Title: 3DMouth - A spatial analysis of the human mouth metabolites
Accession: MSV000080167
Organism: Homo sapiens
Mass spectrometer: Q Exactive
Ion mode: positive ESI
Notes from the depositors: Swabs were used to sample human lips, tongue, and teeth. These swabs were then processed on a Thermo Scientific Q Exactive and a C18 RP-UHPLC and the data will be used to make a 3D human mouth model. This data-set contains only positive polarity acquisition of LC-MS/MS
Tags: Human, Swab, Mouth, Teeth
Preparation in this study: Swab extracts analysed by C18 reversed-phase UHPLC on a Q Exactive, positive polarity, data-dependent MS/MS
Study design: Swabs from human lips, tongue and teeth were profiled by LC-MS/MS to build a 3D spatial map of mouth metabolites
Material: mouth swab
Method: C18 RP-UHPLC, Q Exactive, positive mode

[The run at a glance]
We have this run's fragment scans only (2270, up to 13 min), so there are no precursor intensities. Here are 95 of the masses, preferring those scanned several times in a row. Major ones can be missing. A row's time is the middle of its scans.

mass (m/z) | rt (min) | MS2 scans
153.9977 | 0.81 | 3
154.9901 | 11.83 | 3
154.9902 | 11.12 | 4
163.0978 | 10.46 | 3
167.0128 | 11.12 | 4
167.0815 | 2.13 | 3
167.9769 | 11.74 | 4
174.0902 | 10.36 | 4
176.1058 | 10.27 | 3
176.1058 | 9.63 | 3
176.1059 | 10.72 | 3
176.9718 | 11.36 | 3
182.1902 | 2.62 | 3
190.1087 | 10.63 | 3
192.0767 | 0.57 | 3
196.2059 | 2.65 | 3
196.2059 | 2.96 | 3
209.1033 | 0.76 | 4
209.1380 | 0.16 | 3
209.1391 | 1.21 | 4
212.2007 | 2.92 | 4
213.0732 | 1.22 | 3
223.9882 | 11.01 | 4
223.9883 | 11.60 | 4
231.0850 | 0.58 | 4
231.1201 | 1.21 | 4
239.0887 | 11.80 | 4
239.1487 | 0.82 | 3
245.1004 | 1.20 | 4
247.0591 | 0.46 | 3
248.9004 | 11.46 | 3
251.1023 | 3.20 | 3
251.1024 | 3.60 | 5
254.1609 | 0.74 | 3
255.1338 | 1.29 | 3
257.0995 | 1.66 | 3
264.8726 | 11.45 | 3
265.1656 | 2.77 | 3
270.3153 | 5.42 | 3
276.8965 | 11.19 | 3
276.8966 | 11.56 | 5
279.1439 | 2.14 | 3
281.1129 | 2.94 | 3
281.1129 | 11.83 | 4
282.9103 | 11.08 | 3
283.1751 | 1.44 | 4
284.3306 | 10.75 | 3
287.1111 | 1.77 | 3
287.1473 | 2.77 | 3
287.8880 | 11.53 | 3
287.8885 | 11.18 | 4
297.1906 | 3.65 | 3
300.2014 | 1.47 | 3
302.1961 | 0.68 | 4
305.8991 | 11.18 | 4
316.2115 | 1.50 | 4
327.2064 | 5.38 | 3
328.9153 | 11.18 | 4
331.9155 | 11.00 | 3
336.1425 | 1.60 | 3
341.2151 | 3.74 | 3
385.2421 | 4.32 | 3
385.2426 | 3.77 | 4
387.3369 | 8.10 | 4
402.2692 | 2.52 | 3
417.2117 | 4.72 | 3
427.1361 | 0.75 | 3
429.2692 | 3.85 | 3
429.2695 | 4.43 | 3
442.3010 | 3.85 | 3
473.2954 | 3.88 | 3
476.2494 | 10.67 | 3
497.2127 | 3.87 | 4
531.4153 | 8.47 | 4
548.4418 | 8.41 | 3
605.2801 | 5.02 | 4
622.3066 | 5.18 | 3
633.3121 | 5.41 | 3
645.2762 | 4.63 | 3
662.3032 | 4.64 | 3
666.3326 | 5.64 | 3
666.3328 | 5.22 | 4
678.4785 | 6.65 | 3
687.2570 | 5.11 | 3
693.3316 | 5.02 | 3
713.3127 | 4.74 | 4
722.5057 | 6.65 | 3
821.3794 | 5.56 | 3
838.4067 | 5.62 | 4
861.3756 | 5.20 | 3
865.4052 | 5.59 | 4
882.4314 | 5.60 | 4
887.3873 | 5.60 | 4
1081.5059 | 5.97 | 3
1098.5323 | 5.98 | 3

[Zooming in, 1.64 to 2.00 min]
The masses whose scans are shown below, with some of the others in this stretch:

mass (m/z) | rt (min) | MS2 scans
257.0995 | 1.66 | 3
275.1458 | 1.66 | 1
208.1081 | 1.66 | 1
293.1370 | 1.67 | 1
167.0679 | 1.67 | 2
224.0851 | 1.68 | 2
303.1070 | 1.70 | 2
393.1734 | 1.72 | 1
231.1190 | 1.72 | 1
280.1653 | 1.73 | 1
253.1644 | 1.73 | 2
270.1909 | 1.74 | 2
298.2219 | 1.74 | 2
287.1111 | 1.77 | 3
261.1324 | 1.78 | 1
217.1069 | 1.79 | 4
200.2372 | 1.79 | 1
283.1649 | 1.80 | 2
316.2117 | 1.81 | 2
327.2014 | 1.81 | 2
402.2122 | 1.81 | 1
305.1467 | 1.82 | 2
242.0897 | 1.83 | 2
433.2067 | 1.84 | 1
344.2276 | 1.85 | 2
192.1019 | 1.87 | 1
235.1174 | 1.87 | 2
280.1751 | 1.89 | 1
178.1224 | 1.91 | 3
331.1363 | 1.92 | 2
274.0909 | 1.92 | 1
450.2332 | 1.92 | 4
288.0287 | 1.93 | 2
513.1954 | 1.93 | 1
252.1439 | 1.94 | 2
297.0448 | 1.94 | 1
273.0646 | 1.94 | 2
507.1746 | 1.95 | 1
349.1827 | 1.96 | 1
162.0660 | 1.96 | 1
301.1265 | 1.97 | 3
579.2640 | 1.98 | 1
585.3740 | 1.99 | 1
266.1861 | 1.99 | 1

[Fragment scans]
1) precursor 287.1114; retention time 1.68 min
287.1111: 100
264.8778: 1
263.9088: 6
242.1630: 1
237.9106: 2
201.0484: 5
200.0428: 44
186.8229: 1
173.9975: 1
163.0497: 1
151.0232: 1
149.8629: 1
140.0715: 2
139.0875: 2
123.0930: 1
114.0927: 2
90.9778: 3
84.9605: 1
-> Likely formula C12H16N4O3 ([M+Na]+, ion C12H16N4NaO3+). Another ion of the same compound would help confirm this.
Annotated peaks:
139.0875 = C7H11N2O+
140.0715 = C7H10NO2+
200.0428 = C8H7N3NaO2+ (loss of C4H9NO)
287.1111 = C12H16N4NaO3+ (precursor)

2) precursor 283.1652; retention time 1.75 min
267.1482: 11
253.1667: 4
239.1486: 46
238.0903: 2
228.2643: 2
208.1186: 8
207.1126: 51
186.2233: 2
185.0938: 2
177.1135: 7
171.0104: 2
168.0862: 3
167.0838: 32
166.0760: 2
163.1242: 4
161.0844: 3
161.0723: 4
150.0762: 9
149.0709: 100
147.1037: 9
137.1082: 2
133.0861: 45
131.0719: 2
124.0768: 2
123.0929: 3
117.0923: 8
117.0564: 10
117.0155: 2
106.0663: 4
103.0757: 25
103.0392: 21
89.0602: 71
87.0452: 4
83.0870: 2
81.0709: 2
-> Tentative composition C14H23N2O4+.
Annotated peaks:
87.0452 = C4H7O2+
103.0392 = C4H7O3+
103.0757 = C5H11O2+
106.0663 = C7H8N+
117.0923 = C6H13O2+
149.0709 = C8H9N2O+
163.1242 = C10H15N2+
207.1126 = C11H15N2O2+ (loss of C3H8O2)

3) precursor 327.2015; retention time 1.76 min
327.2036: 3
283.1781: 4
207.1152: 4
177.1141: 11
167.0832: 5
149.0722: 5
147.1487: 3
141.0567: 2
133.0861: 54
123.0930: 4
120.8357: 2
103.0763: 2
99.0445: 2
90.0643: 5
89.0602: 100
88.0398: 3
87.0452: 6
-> [M+H]+ of C14H30O8: heptaethylene glycol, OCCOCCOCCOCCOCCOCCOCCO. Likely class: Organooxygen compounds.
Annotated peaks:
87.0452 = C4H7O2+
89.0602 = C4H9O2+ (piece *CCOCCO)
327.2036 = C14H31O8+ (precursor)
Ranked candidates for C14H30O8 [M+H]+:
heptaethylene glycol, OCCOCCOCCOCCOCCOCCOCCO, p=0.96
none of these, p=0.04

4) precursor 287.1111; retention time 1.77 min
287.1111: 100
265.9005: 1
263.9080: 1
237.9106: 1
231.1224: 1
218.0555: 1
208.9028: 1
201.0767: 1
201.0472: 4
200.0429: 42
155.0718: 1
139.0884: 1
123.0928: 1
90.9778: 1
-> Likely formula C12H16N4O3 ([M+Na]+, ion C12H16N4NaO3+). Another ion of the same compound would help confirm this.
Annotated peaks:
200.0429 = C8H7N3NaO2+ (loss of C4H9NO)
287.1111 = C12H16N4NaO3+ (precursor)

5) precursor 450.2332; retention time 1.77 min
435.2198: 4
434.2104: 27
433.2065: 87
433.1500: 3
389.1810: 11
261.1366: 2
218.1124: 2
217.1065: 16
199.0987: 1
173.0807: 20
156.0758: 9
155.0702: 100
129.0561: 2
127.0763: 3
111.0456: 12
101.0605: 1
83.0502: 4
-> [M+NH4]+ of C20H32O10, probably 1,4,7,14,17,20-hexaoxacyclohexacosane-8,13,21,26-tetrone, O=C1CCCCC(=O)OCCOCCOC(=O)CCCCC(=O)OCCOCCO1. Likely class: Carboxylic acids and derivatives.
Annotated peaks:
111.0456 = C6H7O2+
217.1065 = C10H17O5+
389.1810 = C18H29O9+ (loss of C2H7NO)
433.2065 = C20H33O10+ (loss of NH3)
Ranked candidates for C20H32O10 [M+NH4]+:
1,4,7,14,17,20-hexaoxacyclohexacosane-8,13,21,26-tetrone, O=C1CCCCC(=O)OCCOCCOC(=O)CCCCC(=O)OCCOCCO1, p=0.74
none of these, p=0.26

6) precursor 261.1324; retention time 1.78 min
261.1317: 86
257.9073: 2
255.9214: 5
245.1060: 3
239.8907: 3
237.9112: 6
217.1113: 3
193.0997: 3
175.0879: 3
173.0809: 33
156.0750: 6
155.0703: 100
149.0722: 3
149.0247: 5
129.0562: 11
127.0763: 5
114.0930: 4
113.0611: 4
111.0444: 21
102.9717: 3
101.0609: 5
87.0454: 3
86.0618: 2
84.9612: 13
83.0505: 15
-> Likely magnesium adduct ion: MgC12H19N3O2+.

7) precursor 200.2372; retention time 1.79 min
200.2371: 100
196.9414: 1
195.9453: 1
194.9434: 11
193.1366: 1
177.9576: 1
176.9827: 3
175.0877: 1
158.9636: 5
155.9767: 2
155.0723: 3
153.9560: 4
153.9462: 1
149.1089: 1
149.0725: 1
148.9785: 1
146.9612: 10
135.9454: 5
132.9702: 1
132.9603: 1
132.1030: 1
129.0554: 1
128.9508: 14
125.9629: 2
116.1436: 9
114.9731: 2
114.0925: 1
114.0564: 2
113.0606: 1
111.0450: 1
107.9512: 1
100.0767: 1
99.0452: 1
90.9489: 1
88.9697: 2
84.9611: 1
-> Composition C13H30N+; not identified further. A better scan would help confirm this.

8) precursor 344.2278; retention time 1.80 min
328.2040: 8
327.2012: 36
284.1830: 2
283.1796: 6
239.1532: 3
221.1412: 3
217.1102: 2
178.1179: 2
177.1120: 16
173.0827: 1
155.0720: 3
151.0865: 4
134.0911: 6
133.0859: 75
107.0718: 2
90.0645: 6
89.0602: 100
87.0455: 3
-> Comes out with scan 3, and the two masses fit one molecule, C14H30O8, as [M+H]+ there and [M+NH4]+ here. [M+NH4]+ of C14H30O8: heptaethylene glycol, OCCOCCOCCOCCOCCOCCOCCO.
Annotated peaks:
89.0602 = C4H9O2+ (piece *CCOCCO)
177.1120 = C8H17O4+ (piece *CCOCCOCCOCCO)
327.2012 = C14H31O8+ (loss of NH3)
Ranked candidates for C14H30O8 [M+NH4]+:
heptaethylene glycol, OCCOCCOCCOCCOCCOCCOCCO, p=0.96
none of these, p=0.04

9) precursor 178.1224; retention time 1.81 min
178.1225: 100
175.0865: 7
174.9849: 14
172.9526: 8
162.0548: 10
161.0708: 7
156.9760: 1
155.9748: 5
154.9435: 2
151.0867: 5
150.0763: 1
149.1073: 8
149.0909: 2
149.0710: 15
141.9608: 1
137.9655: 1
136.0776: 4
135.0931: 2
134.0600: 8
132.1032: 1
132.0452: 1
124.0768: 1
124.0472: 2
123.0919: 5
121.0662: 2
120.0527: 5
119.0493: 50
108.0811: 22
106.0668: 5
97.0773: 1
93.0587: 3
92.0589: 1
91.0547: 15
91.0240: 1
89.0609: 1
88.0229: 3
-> Likely formula C11H15NO ([M+H]+, ion C11H16NO+).
Annotated peaks:
91.0547 = C7H7+ (loss of C4H9NO)
106.0668 = C7H8N+ (loss of C4H8O)
108.0811 = C7H10N+ (loss of C4H6O)
119.0493 = C8H7O+ (loss of C3H9N)
121.0662 = C8H9O+ (loss of C3H7N)
134.0600 = C8H8NO+ (loss of C3H8)
178.1225 = C11H16NO+ (precursor)

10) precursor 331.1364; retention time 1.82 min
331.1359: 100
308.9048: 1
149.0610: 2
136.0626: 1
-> Composition C13H24NaO8+; not identified further. Another ion of the same compound would help confirm this.

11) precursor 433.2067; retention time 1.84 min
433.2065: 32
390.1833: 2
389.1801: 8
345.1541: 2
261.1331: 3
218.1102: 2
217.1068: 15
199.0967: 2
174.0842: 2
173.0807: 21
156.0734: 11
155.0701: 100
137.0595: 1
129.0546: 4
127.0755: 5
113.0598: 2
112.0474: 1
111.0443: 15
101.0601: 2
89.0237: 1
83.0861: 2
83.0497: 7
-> [M+H]+ of C20H32O10; best candidate, uncertain: 1,4,7,14,17,20-hexaoxacyclohexacosane-8,13,21,26-tetrone, O=C1CCCCC(=O)OCCOCCOC(=O)CCCCC(=O)OCCOCCO1.
Annotated peaks:
83.0497 = C5H7O+
111.0443 = C6H7O2+
127.0755 = C7H11O2+
129.0546 = C6H9O3+
217.1068 = C10H17O5+
389.1801 = C18H29O9+ (loss of C2H4O)
433.2065 = C20H33O10+ (precursor)
Ranked candidates for C20H32O10 [M+H]+:
1,4,7,14,17,20-hexaoxacyclohexacosane-8,13,21,26-tetrone, O=C1CCCCC(=O)OCCOCCOC(=O)CCCCC(=O)OCCOCCO1, p=0.67
none of these, p=0.33

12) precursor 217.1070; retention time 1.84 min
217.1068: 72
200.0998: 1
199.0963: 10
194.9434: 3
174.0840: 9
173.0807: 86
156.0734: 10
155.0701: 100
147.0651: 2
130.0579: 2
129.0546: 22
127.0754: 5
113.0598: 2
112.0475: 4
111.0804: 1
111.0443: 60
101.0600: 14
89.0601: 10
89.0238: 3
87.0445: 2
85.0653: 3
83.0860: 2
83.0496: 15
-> Composition C10H17O5+; not identified further.
Annotated peaks:
83.0496 = C5H7O+
89.0601 = C4H9O2+
101.0600 = C5H9O2+
111.0443 = C6H7O2+
127.0754 = C7H11O2+ (loss of C3H6O3)
129.0546 = C6H9O3+ (loss of C4H8O2)
199.0963 = C10H15O4+ (loss of H2O)
217.1068 = C10H17O5+ (precursor)

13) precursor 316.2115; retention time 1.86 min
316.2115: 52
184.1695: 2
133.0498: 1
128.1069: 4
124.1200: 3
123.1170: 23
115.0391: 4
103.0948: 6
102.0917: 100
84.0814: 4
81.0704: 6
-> Likely formula C16H29NO5 ([M+H]+, ion C16H30NO5+).
Annotated peaks:
81.0704 = C6H9+
84.0814 = C5H10N+
102.0917 = C5H12NO+
123.1170 = C9H15+
128.1069 = C7H14NO+
316.2115 = C16H30NO5+ (precursor)
Ranked candidates for C16H29NO5 [M+H]+:
COC(=O)CCC(=O)OCCN1C(C)(C)CC(O)CC1(C)C, p=0.11
CC1(C)CC(OC(=O)CCCC(=O)O)CC(C)(C)N1CCO (in silico), p=0.03
COC(=O)CCC(=O)OC1CC(C)(C)N(CCO)C(C)(C)C1 (in silico), p=0.03
none of these, p=0.83

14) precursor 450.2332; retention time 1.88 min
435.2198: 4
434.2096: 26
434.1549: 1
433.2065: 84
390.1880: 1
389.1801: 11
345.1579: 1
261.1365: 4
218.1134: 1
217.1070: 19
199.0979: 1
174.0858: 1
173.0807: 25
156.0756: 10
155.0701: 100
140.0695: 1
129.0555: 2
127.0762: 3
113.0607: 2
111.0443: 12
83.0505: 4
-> [M+NH4]+ of C20H32O10, probably 1,4,7,14,17,20-hexaoxacyclohexacosane-8,13,21,26-tetrone, O=C1CCCCC(=O)OCCOCCOC(=O)CCCCC(=O)OCCOCCO1. Likely class: Carboxylic acids and derivatives.
Annotated peaks:
83.0505 = C5H7O+
111.0443 = C6H7O2+
217.1070 = C10H17O5+
389.1801 = C18H29O9+ (loss of C2H7NO)
433.2065 = C20H33O10+ (loss of NH3)
Ranked candidates for C20H32O10 [M+NH4]+:
1,4,7,14,17,20-hexaoxacyclohexacosane-8,13,21,26-tetrone, O=C1CCCCC(=O)OCCOCCOC(=O)CCCCC(=O)OCCOCCO1, p=0.74
none of these, p=0.26

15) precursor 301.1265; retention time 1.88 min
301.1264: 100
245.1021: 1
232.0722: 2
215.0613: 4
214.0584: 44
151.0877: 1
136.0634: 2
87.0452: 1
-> Likely formula C13H18N4O3 ([M+Na]+, ion C13H18N4NaO3+). Another ion of the same compound would help confirm this.
Annotated peaks:
214.0584 = C9H9N3NaO2+ (loss of C4H9NO)
232.0722 = C11H10N3O3+
301.1264 = C13H18N4NaO3+ (precursor)

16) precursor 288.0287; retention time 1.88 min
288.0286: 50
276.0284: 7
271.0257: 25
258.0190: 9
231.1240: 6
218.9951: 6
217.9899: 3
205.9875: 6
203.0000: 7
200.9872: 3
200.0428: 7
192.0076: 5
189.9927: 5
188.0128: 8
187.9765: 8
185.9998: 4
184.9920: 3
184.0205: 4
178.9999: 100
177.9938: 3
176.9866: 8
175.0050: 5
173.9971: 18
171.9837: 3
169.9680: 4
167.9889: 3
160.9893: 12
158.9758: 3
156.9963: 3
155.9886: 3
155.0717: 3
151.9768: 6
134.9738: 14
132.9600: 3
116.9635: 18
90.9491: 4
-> Likely iron adduct ion: FeC10H16O6+.

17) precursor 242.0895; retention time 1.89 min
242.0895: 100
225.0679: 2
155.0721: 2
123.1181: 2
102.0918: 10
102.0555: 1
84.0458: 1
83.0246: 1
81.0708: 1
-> Composition C11H13N3NaO2+; not identified further. Another ion of the same compound would help confirm this.

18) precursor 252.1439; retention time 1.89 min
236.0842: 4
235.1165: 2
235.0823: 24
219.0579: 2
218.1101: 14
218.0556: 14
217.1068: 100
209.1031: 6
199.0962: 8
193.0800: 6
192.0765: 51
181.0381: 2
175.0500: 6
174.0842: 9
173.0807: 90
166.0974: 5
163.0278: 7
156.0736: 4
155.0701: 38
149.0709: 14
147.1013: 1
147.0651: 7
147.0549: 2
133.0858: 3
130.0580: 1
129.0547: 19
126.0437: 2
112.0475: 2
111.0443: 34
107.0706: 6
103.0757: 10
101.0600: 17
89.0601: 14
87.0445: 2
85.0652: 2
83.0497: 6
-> [M+NH4]+ of C10H18O6; a weak lead is 6-[2-(2-hydroxyethoxy)ethoxy]-6-oxohexanoic acid, O=C(O)CCCCC(=O)OCCOCCO or something close to it.
Annotated peaks:
83.0497 = C5H7O+
89.0601 = C4H9O2+
101.0600 = C5H9O2+
103.0757 = C5H11O2+
107.0706 = C4H11O3+
111.0443 = C6H7O2+
129.0547 = C6H9O3+
147.0651 = C6H11O4+
199.0962 = C10H15O4+ (loss of 2 H2O + NH3)
209.1031 = C8H17O6+ (loss of C2H5N)
217.1068 = C10H17O5+ (loss of H2O + NH3)
Ranked candidates for C10H18O6 [M+NH4]+:
6-[2-(2-hydroxyethoxy)ethoxy]-6-oxohexanoic acid, O=C(O)CCCCC(=O)OCCOCCO, p=0.41
bis(2-hydroxyethyl) hexanedioate, O=C(CCCCC(=O)OCCO)OCCO, p=0.22
bis(2-hydroxyethyl) 3-methylpentanedioate, CC(CC(=O)OCCO)CC(=O)OCCO, p=0.04
none of these, p=0.33

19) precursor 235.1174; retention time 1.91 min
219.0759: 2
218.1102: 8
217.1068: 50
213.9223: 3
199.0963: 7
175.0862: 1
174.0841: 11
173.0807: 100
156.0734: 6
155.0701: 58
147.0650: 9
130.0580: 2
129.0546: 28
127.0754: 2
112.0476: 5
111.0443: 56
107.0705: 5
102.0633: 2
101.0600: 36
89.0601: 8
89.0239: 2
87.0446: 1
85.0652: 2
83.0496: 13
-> Comes out with scan 18, and the two masses fit one molecule, C10H18O6, as [M+NH4]+ there and [M+H]+ here. The ion is then C10H19O6+.
Annotated peaks:
83.0496 = C5H7O+
89.0601 = C4H9O2+
101.0600 = C5H9O2+
107.0705 = C4H11O3+
111.0443 = C6H7O2+
129.0546 = C6H9O3+
147.0650 = C6H11O4+ (loss of C4H8O2)
199.0963 = C10H15O4+ (loss of 2 H2O)
217.1068 = C10H17O5+ (loss of H2O)
Ranked candidates for C10H18O6 [M+H]+:
6-[2-(2-hydroxyethoxy)ethoxy]-6-oxohexanoic acid, O=C(O)CCCCC(=O)OCCOCCO, p=0.52
bis(2-hydroxyethyl) hexanedioate, O=C(CCCCC(=O)OCCO)OCCO, p=0.18
none of these, p=0.30

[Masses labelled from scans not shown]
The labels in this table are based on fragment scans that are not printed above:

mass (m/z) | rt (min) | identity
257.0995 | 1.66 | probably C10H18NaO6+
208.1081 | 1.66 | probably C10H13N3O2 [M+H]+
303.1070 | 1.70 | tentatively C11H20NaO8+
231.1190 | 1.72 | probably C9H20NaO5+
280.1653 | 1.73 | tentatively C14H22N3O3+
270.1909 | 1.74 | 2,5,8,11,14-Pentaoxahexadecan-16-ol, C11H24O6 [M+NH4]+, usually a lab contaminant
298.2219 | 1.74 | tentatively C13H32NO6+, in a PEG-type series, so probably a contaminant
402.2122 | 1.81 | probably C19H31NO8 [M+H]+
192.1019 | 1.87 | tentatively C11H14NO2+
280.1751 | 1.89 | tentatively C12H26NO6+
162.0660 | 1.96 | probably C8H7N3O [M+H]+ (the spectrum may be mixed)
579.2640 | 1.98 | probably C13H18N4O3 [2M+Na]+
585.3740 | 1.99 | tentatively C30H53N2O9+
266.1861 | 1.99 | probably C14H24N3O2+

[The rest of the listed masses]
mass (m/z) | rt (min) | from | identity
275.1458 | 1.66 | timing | probably [M+Na]+ of the molecule that gives 270.1909 (2,5,8,11,14-Pentaoxahexadecan-16-ol), usually a lab contaminant
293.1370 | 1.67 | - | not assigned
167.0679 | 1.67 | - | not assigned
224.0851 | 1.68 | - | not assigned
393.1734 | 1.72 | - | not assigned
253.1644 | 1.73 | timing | probably [M+H]+ of the molecule that gives 270.1909 (2,5,8,11,14-Pentaoxahexadecan-16-ol), usually a lab contaminant
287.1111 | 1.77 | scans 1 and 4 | probably C12H16N4O3 [M+Na]+
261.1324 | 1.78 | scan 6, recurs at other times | probably a magnesium adduct ion (perhaps background, or a peak's tail)
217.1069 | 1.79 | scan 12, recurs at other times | C10H17O5+ (perhaps background, or a peak's tail)
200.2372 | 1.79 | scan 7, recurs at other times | probably C13H30N+ (perhaps background, or a peak's tail)
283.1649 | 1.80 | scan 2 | tentatively C14H23N2O4+
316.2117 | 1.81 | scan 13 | probably C16H29NO5 [M+H]+
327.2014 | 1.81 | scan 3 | heptaethylene glycol, C14H30O8 [M+H]+, usually a lab contaminant
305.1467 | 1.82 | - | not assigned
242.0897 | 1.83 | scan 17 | probably C11H13N3NaO2+
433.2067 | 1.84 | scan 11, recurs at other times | tentatively 1,4,7,14,17,20-hexaoxacyclohexacosane-8,13,21,26-tetrone, C20H32O10 [M+H]+, usually a lab contaminant (perhaps background, or a peak's tail)
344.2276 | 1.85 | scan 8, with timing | probably [M+NH4]+ of the molecule that gives 327.2014 (heptaethylene glycol), usually a lab contaminant
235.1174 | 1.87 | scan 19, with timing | probably [M+H]+ of the molecule that gives 252.1439 (C10H18O6), usually a lab contaminant
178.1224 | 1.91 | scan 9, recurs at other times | probably C11H15NO [M+H]+ (perhaps background, or a peak's tail)
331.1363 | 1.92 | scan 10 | probably C13H24NaO8+
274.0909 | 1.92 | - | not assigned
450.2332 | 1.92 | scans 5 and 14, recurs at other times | likely 1,4,7,14,17,20-hexaoxacyclohexacosane-8,13,21,26-tetrone, C20H32O10 [M+NH4]+, usually a lab contaminant (perhaps background, or a peak's tail)
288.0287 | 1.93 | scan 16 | probably an iron adduct ion
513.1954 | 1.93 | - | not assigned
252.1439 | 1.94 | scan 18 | tentatively 6-[2-(2-hydroxyethoxy)ethoxy]-6-oxohexanoic acid or an isomer, C10H18O6 [M+NH4]+, usually a lab contaminant
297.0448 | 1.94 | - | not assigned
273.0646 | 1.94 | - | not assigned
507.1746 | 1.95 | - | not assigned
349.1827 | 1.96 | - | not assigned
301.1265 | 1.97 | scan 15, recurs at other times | probably C13H18N4O3 [M+Na]+ (perhaps background, or a peak's tail)

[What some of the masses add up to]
- At 1.74 min, 3 masses probably come from one molecule, 2,5,8,11,14-Pentaoxahexadecan-16-ol (C11H24O6), usually a lab contaminant: 270.1909 [M+NH4]+, 253.1644 [M+H]+ and 275.1458 [M+Na]+.
- At 1.81 min, 2 masses probably come from one molecule, heptaethylene glycol (C14H30O8), usually a lab contaminant: 327.2014 [M+H]+ and 344.2276 [M+NH4]+.
- At 1.94 min, 2 masses probably come from one molecule, tentatively 6-[2-(2-hydroxyethoxy)ethoxy]-6-oxohexanoic acid or an isomer (C10H18O6), usually a lab contaminant: 252.1439 [M+NH4]+ and 235.1174 [M+H]+.